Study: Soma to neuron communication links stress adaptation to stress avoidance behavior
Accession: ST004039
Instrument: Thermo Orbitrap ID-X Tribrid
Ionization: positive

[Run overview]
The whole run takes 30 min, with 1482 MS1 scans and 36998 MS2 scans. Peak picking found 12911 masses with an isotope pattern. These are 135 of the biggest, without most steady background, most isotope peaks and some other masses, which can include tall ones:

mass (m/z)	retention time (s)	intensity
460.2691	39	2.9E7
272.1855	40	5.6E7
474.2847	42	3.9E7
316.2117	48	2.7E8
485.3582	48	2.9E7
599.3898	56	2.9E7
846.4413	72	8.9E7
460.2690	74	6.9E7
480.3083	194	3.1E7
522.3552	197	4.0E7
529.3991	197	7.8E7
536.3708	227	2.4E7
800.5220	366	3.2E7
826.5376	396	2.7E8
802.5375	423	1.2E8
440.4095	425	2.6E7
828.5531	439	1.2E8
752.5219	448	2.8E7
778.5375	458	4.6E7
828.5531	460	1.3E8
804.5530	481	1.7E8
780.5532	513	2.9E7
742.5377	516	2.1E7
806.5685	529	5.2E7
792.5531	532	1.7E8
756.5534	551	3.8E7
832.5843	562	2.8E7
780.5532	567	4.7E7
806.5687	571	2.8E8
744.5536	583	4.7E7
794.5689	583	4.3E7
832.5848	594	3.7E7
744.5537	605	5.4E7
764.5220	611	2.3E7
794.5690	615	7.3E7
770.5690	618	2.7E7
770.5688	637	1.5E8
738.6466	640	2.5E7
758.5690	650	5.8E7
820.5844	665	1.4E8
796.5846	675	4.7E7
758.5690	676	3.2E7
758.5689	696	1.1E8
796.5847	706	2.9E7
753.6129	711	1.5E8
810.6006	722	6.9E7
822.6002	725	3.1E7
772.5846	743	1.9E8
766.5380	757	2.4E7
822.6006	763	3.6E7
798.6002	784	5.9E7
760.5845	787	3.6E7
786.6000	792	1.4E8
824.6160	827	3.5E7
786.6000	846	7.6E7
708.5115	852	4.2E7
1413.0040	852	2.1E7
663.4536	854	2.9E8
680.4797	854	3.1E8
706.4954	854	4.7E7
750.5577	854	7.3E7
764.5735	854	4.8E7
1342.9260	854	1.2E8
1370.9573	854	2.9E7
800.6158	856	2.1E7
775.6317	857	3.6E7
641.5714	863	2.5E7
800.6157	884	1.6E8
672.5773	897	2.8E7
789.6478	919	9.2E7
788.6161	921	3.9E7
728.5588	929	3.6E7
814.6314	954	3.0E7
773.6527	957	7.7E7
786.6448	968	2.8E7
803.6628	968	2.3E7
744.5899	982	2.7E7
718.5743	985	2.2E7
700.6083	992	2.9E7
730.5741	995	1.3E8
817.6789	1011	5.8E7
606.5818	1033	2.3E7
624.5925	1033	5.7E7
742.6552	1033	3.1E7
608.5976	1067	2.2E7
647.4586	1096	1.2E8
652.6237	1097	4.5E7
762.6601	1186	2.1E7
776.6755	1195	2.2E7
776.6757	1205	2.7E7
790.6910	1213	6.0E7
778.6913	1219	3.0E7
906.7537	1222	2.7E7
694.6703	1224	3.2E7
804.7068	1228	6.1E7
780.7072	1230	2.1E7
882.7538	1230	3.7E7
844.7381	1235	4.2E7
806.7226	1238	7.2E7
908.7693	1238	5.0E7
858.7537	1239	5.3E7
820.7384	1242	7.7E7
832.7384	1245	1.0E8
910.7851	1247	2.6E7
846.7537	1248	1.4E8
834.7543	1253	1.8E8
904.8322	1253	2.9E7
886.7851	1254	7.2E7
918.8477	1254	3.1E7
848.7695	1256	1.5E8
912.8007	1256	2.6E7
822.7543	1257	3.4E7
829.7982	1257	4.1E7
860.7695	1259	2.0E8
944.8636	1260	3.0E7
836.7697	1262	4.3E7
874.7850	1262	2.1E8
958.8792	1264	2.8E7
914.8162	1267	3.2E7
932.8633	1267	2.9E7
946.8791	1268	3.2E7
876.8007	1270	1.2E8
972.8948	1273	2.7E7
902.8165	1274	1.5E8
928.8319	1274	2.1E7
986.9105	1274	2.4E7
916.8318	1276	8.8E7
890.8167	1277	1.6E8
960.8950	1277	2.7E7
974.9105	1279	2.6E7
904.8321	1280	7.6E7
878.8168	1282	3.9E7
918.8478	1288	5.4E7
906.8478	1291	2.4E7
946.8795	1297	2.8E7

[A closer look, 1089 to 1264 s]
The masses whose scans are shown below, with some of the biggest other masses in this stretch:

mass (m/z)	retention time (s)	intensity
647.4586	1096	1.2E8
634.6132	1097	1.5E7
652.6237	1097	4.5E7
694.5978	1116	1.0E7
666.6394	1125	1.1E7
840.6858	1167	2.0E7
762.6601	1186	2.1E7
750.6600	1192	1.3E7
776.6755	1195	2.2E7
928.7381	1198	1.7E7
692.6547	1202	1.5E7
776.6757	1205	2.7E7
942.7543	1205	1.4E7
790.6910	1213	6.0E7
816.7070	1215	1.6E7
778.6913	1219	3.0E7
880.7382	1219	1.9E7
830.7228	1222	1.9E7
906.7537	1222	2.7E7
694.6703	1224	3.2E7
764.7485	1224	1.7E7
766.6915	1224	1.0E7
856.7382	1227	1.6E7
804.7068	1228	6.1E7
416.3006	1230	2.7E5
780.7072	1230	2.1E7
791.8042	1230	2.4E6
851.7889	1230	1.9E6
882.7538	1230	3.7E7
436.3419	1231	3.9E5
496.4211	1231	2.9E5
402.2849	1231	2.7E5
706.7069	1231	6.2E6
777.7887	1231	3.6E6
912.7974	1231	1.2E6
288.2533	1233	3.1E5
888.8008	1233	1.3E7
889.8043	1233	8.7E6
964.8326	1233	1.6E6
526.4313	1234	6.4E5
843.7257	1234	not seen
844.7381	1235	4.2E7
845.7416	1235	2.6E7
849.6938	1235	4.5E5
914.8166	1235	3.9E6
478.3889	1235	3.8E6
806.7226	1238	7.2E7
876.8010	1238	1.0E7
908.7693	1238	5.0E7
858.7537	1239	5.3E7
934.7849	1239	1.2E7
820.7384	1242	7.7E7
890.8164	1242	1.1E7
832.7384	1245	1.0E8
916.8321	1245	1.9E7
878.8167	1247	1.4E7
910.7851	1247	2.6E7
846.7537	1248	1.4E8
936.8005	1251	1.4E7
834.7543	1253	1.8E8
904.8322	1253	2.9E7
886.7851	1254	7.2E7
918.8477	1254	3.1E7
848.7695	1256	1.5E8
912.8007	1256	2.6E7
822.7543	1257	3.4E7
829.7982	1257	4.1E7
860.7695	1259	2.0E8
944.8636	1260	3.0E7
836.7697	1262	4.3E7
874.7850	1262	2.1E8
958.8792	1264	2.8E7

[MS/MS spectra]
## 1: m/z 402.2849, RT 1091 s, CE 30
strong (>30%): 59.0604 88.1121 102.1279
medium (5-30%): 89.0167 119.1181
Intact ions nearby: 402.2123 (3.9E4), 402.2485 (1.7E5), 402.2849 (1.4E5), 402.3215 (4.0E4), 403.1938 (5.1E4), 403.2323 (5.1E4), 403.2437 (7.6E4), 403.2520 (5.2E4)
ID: Best ion formula, uncertain: C21H40NO6+. This scan alone may not settle the call. Estimated probability 0.88. The spectrum may be mixed.
Peak assignments: m/z 88.1121 C5H14N+ | m/z 102.1279 C6H16N+

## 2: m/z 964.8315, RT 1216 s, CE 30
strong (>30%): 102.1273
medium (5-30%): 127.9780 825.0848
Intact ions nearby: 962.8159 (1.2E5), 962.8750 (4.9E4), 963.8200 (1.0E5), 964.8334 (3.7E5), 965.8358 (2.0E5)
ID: Best ion formula, uncertain: C62H110NO6+. This scan alone may not settle the call. Estimated probability 0.90.
Peak assignments: m/z 102.1273 C6H16N+

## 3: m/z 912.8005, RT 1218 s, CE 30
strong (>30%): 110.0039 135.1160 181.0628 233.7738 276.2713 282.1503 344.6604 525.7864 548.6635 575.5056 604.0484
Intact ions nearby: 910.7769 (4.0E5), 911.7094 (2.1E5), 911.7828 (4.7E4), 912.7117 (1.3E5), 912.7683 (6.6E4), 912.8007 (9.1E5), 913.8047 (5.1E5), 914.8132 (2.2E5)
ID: Best ion formula, uncertain: C58H106NO6+.

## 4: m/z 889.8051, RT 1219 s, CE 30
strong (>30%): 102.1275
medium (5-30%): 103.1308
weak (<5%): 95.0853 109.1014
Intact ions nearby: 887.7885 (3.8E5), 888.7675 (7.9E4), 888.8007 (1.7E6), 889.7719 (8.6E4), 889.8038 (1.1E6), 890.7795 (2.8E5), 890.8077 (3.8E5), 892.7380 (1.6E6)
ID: Ion formula C56H106NO6+; adduct and structure open. The selected precursor is its M+1 isotope peak. Estimated probability 0.92.

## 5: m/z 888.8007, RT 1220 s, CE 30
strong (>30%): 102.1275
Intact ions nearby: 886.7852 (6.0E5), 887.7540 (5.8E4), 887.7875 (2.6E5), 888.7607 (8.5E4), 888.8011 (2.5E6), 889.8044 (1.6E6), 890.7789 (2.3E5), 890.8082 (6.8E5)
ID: Best ion formula, uncertain: C56H106NO6+. Estimated probability 0.68.

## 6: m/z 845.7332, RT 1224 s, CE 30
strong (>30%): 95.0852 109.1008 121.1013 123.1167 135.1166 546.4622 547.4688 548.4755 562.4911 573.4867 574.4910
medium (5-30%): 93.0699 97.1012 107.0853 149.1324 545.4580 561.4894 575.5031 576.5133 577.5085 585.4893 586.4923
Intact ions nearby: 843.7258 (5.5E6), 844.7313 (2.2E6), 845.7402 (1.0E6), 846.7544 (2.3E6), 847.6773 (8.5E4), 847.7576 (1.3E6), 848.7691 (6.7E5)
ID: Ion formula C52H97N2O6+; adduct and structure open. This ion alone may not settle the call. Estimated probability 0.92.
Peak assignments: m/z 93.0699 C7H9+ | m/z 95.0852 C7H11+ | m/z 97.1012 C7H13+ | m/z 107.0853 C8H11+ | m/z 109.1008 C8H13+ | m/z 121.1013 C9H13+ | m/z 123.1167 C9H15+ | m/z 135.1166 C10H15+ | m/z 149.1324 C11H17+ | m/z 546.4622 C35H62O4+• | m/z 573.4867 C37H65O4+ | m/z 575.5031 C37H67O4+

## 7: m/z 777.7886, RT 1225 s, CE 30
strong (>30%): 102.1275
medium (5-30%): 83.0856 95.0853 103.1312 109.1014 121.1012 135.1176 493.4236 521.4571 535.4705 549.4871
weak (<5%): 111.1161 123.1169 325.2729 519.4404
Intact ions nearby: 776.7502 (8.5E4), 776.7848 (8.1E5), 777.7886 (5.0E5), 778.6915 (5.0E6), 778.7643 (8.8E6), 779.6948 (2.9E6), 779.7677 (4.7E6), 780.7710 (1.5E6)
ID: Low-mass fragments fit 121.1012 C9H13+, 109.1014 C8H13+, 102.1275 C6H16N+, 95.0853 C7H11+, 83.0856 C6H11+.

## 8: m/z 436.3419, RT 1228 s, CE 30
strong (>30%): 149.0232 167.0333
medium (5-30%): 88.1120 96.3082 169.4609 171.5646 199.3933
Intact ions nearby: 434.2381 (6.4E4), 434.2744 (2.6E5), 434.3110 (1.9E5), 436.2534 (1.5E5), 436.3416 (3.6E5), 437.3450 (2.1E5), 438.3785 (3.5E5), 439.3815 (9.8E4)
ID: Ion formula C26H46NO4+; adduct and structure open. Estimated probability 0.99. Class: Benzene and substituted derivatives.
Peak assignments: m/z 149.0232 C8H5O3+ | m/z 167.0333 C8H7O4+

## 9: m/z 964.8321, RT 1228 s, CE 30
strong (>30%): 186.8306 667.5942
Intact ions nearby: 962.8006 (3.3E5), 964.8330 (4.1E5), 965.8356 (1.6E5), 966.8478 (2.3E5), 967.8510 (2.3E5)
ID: Best ion formula, uncertain: C62H110NO6+. This scan alone may not settle the call.

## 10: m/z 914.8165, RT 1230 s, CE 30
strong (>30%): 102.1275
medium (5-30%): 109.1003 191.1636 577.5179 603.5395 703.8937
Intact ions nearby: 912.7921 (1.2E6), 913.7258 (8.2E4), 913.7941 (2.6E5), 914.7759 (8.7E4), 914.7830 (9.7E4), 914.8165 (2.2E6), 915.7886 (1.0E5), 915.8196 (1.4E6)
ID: Ion formula C58H108NO6+; adduct and structure open. Estimated probability 0.92.
Peak assignments: m/z 109.1003 C8H13+ | m/z 191.1636 C10H23O3+ | m/z 577.5179 C37H69O4+

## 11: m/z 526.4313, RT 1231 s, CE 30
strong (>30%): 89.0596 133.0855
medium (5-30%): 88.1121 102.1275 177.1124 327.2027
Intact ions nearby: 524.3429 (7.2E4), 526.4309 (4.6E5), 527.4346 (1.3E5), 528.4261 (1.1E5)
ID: Ion formula C27H60NO8+; adduct and structure open. Estimated probability 0.99. Class: Organooxygen compounds.

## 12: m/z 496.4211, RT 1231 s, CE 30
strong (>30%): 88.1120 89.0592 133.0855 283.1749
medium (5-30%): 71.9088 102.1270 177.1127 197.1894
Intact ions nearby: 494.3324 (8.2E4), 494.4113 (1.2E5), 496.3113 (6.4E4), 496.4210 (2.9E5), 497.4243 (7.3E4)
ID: Ion formula C26H58NO7+; adduct and structure open. Estimated probability 0.92.
Peak assignments: m/z 197.1894 C13H25O+ | m/z 283.1749 C12H27O7+

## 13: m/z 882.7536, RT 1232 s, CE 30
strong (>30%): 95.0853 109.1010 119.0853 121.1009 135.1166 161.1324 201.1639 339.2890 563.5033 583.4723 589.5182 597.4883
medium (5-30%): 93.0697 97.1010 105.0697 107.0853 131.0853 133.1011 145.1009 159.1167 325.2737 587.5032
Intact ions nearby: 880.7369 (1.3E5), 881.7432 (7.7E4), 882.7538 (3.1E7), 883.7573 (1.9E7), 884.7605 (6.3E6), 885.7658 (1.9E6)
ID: [M+NH4]+ of TG 53:6, C56H96O6 (rule-based lipid annotation). Sum composition; the individual chains are not resolved.
Peak assignments: m/z 93.0697 C7H9+ | m/z 95.0853 C7H11+ | m/z 97.1010 C7H13+ | m/z 105.0697 C8H9+ | m/z 107.0853 C8H11+ | m/z 109.1010 C8H13+ | m/z 119.0853 C9H11+ | m/z 121.1009 C9H13+ | m/z 131.0853 C10H11+ | m/z 133.1011 C10H13+ | m/z 135.1166 C10H15+ | m/z 145.1009 C11H13+ | m/z 159.1167 C12H15+ | m/z 161.1324 C12H17+ | m/z 201.1639 C15H21+ | m/z 325.2737 C20H37O3+ | m/z 339.2890 C21H39O3+ | m/z 563.5033 C36H67O4+ | m/z 583.4723 C38H63O4+ | m/z 587.5032 C38H67O4+ | m/z 589.5182 C38H69O4+ | m/z 597.4883 C39H65O4+

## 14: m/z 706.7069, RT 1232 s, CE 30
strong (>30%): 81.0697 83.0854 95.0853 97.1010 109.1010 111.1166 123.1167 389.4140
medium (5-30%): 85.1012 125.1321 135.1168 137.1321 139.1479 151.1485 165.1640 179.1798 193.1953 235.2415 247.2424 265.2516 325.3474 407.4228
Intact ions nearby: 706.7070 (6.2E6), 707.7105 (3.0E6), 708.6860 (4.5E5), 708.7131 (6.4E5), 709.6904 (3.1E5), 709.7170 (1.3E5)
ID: Likely formula C46H88O3 ([M+NH4]+, ion C46H92NO3+). Estimated probability 0.98.
Peak assignments: m/z 81.0697 C6H9+ | m/z 83.0854 C6H11+ | m/z 85.1012 C6H13+ | m/z 95.0853 C7H11+ | m/z 97.1010 C7H13+ | m/z 109.1010 C8H13+ | m/z 111.1166 C8H15+ | m/z 123.1167 C9H15+ | m/z 125.1321 C9H17+ | m/z 135.1168 C10H15+ | m/z 137.1321 C10H17+ | m/z 139.1479 C10H19+ | m/z 151.1485 C11H19+ | m/z 165.1640 C12H21+ | m/z 179.1798 C13H23+ | m/z 193.1953 C14H25+ | m/z 235.2415 C17H31+ | m/z 247.2424 C18H31+ | m/z 265.2516 C18H33O+ | m/z 389.4140 C28H53+ | m/z 407.4228 C28H55O+

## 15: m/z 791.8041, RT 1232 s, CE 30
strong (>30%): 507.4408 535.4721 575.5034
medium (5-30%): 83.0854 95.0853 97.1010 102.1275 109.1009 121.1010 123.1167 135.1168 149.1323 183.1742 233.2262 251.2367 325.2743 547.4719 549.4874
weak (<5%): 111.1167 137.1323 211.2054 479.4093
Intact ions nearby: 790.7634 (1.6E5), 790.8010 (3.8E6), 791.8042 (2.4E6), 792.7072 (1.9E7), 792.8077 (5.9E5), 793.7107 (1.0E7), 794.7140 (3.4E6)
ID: Low-mass fragments fit 149.1323 C11H17+, 135.1168 C10H15+, 123.1167 C9H15+, 121.1010 C9H13+, 109.1009 C8H13+, 102.1275 C6H16N+, 97.1010 C7H13+, 95.0853 C7H11+, 83.0854 C6H11+.

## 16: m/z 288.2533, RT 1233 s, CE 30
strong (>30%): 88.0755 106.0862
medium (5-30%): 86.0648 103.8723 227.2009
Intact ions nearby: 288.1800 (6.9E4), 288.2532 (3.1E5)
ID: Lauryl diethanolamide, CCCCCCCCCCCC(=O)N(CCO)CCO or a close isomer (C16H33NO3, [M+H]+). Estimated probability 0.98. Class: Fatty Acyls.
Structure candidates for C16H33NO3 [M+H]+, most likely first: Lauryl diethanolamide, CCCCCCCCCCCC(=O)N(CCO)CCO 16% | other 84%
Peak assignments: m/z 88.0755 C4H10NO+ | m/z 106.0862 C4H12NO2+ | m/z 227.2009 C14H27O2+ (loss of C2H7NO)

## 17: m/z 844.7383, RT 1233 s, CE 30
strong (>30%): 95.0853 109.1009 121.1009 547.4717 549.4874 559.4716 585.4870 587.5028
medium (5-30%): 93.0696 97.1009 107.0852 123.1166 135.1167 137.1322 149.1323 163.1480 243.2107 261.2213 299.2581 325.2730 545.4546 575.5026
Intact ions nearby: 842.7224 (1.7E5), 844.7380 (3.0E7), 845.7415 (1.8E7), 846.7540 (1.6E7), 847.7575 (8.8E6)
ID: Lipid: TG 50:4 (C53H94O6, [M+NH4]+).
Peak assignments: m/z 93.0696 C7H9+ | m/z 95.0853 C7H11+ | m/z 97.1009 C7H13+ | m/z 107.0852 C8H11+ | m/z 109.1009 C8H13+ | m/z 121.1009 C9H13+ | m/z 123.1166 C9H15+ | m/z 135.1167 C10H15+ | m/z 137.1322 C10H17+ | m/z 149.1323 C11H17+ | m/z 163.1480 C12H19+ | m/z 243.2107 C18H27+ | m/z 261.2213 C18H29O+ | m/z 299.2581 C18H35O3+ | m/z 325.2730 C20H37O3+ | m/z 545.4546 C35H61O4+ | m/z 547.4717 C35H63O4+ | m/z 549.4874 C35H65O4+ | m/z 559.4716 C36H63O4+ | m/z 575.5026 C37H67O4+ | m/z 585.4870 C38H65O4+ | m/z 587.5028 C38H67O4+

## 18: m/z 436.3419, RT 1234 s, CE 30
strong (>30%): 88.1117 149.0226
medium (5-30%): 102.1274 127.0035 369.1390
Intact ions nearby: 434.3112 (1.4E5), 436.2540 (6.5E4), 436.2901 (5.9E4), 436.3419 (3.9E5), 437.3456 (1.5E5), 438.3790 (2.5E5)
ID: Ion formula C26H46NO4+; adduct and structure open. Estimated probability 0.90.
Peak assignments: m/z 149.0226 C8H5O3+

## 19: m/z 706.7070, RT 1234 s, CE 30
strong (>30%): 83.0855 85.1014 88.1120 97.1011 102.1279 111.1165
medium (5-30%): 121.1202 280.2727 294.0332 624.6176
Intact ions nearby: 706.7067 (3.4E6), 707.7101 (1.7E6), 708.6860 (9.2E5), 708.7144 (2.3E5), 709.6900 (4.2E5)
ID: Best ion formula, uncertain: C46H92NO3+. Estimated probability 0.73.
Peak assignments: m/z 83.0855 C6H11+ | m/z 85.1014 C6H13+ | m/z 88.1120 C5H14N+ | m/z 97.1011 C7H13+ | m/z 102.1279 C6H16N+ | m/z 111.1165 C8H15+ | m/z 624.6176 C44H80O+•

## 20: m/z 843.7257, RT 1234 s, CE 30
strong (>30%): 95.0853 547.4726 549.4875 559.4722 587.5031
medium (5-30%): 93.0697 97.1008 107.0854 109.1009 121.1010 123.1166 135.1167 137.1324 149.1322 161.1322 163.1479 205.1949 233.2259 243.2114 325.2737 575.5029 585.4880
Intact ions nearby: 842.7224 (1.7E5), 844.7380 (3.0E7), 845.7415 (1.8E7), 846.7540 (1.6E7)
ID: Best ion formula, uncertain: C53H96NO6+.

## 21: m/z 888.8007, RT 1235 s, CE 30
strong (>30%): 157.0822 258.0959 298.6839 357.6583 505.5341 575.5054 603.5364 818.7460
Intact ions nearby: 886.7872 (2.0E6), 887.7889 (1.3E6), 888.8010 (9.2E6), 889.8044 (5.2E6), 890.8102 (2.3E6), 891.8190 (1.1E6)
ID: Lipid: TG 53:3 (C56H102O6, [M+NH4]+).
Peak assignments: m/z 258.0959 C11H16NO6+ | m/z 505.5341 C35H69O+

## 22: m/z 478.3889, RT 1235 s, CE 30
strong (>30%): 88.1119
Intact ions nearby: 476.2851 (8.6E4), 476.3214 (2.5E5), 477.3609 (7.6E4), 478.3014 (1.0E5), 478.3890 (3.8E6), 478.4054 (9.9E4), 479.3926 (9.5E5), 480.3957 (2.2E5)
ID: Ion formula C29H52NO4+; adduct and structure open. Estimated probability 0.92. Class: Steroids and steroid derivatives.
Peak assignments: m/z 88.1119 C5H14N+

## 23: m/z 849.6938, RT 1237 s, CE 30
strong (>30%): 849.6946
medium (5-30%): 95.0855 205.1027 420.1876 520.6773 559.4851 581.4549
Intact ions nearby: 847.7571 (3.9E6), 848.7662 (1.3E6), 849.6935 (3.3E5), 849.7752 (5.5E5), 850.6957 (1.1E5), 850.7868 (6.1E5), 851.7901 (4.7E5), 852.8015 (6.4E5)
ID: Comes out with scan 17, and the two masses fit one molecule, C53H94O6, as [M+NH4]+ there and [M+Na]+ here. So this ion is probably C53H94NaO6+.
Peak assignments: m/z 95.0855 C7H11+ | m/z 559.4851 C38H64NaO+ | m/z 581.4549 C38H61O4+ | m/z 849.6946 precursor

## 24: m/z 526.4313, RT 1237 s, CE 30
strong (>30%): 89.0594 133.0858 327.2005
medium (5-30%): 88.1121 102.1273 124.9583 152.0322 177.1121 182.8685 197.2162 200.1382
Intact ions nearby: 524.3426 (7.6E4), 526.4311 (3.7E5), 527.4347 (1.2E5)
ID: Ion formula C27H60NO8+; adduct and structure open. Estimated probability 0.99.
Peak assignments: m/z 327.2005 C14H31O8+

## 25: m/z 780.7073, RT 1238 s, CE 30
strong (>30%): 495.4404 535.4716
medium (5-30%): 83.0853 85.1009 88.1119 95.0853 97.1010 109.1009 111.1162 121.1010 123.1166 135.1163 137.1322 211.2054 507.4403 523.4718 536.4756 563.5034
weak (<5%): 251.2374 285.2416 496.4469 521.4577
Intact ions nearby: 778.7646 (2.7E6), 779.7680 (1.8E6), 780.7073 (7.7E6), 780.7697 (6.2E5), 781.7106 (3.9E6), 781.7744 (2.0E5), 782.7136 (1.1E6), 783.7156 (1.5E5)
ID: Ion formula C48H94NO6+; adduct and structure open. Estimated probability 1.00. Class: Glycerolipids.
Peak assignments: m/z 83.0853 C6H11+ | m/z 85.1009 C6H13+ | m/z 95.0853 C7H11+ | m/z 97.1010 C7H13+ | m/z 109.1009 C8H13+ | m/z 111.1162 C8H15+ | m/z 121.1010 C9H13+ | m/z 123.1166 C9H15+ | m/z 135.1163 C10H15+ | m/z 137.1322 C10H17+ | m/z 211.2054 C14H27O+ | m/z 495.4404 C31H59O4+ | m/z 507.4403 C32H59O4+ | m/z 523.4718 C33H63O4+ | m/z 535.4716 C34H63O4+ | m/z 563.5034 C36H67O4+

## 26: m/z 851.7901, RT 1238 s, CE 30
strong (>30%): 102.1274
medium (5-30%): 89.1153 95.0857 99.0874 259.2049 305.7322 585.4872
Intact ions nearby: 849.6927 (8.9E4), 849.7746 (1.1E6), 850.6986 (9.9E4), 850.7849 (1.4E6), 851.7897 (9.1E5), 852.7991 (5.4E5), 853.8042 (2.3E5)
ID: Best ion formula, uncertain: C53H104NO6+. The selected precursor is its M+1 isotope peak. Estimated probability 0.74.

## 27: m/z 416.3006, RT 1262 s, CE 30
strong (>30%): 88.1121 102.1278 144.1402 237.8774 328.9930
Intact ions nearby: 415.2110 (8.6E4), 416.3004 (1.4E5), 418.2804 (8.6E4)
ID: Best ion formula, uncertain: C22H42NO6+. Estimated probability 0.64.
Peak assignments: m/z 88.1121 C5H14N+ | m/z 102.1278 C6H16N+

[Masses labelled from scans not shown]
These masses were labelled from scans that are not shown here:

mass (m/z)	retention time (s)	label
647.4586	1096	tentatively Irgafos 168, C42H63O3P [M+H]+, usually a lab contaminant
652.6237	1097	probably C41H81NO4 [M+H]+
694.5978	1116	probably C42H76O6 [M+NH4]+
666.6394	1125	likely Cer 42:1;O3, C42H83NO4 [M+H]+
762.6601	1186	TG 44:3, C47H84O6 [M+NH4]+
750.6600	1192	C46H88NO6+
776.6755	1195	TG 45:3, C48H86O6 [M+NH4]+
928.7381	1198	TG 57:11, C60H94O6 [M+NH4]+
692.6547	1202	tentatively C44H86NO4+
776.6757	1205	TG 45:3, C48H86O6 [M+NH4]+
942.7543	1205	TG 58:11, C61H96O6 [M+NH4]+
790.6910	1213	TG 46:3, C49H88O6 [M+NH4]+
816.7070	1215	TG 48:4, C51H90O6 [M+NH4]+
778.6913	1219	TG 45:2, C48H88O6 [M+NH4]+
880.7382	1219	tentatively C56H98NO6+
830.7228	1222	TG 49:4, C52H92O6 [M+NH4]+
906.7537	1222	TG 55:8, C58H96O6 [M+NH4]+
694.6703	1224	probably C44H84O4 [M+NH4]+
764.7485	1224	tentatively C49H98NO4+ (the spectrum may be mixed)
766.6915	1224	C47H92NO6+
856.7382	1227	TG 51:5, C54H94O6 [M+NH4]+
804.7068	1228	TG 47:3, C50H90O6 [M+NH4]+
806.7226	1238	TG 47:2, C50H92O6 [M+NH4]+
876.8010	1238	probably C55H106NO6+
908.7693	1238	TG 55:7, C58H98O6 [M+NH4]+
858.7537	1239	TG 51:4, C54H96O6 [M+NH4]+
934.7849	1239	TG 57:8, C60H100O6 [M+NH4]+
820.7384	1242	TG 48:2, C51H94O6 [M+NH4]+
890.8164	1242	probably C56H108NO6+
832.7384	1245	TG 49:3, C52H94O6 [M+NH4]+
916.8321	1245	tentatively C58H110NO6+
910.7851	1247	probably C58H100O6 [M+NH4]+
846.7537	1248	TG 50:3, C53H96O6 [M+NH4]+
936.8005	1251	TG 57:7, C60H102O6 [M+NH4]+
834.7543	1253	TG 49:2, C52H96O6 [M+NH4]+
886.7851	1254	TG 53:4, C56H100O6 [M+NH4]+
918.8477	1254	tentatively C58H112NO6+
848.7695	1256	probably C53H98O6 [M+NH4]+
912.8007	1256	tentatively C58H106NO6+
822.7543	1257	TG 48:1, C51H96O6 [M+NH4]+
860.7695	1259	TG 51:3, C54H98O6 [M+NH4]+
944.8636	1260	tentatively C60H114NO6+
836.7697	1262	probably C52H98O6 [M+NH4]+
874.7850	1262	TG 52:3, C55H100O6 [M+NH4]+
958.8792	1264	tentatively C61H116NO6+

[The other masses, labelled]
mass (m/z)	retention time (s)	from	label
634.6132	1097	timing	probably [M+H-H2O]+ of the molecule that gives 652.6237 (C41H81NO4)
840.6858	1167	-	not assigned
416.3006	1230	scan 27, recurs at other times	tentatively C22H42NO6+ (perhaps background, or a peak's tail)
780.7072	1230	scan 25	C48H94NO6+
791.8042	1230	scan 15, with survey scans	probably an isotope peak of 790.8008
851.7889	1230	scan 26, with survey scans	probably an isotope peak of 850.7854
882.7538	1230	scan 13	TG 53:6, C56H96O6 [M+NH4]+
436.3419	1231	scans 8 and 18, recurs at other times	C26H46NO4+ (perhaps background, or a peak's tail)
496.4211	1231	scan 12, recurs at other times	C26H58NO7+ (perhaps background, or a peak's tail)
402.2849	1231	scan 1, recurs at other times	tentatively C21H40NO6+ (the spectrum may be mixed) (perhaps background, or a peak's tail)
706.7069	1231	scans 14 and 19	probably C46H88O3 [M+NH4]+
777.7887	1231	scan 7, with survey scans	probably an isotope peak of 776.7852
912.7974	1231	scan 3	tentatively C58H106NO6+
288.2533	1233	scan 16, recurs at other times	Lauryl diethanolamide or an isomer, C16H33NO3 [M+H]+, usually a lab contaminant (perhaps background, or a peak's tail)
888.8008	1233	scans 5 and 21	TG 53:3, C56H102O6 [M+NH4]+
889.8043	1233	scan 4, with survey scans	probably an isotope peak of 888.8008
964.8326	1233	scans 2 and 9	tentatively C62H110NO6+
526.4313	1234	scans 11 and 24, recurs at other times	C27H60NO8+ (perhaps background, or a peak's tail)
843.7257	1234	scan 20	perhaps an isotope peak of C53H96NO6+ (not in the survey scan, so doubtful)
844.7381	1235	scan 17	TG 50:4, C53H94O6 [M+NH4]+
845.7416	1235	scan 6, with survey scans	probably an isotope peak of 844.7381, and not the ion that its scan alone suggests
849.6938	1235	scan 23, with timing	probably [M+Na]+ of the molecule that gives 844.7381 (TG 50:4)
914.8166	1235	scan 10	C58H108NO6+
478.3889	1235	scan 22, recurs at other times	C29H52NO4+ (perhaps background, or a peak's tail)
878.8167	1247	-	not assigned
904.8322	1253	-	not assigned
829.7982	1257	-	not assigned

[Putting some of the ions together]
- At 1097 s, 2 masses probably come from one molecule, C41H81NO4: 652.6237 [M+H]+ and 634.6132 [M+H-H2O]+.
- At 1235 s, 2 masses probably come from one molecule, TG 50:4 (C53H94O6): 844.7381 [M+NH4]+ and 849.6938 [M+Na]+.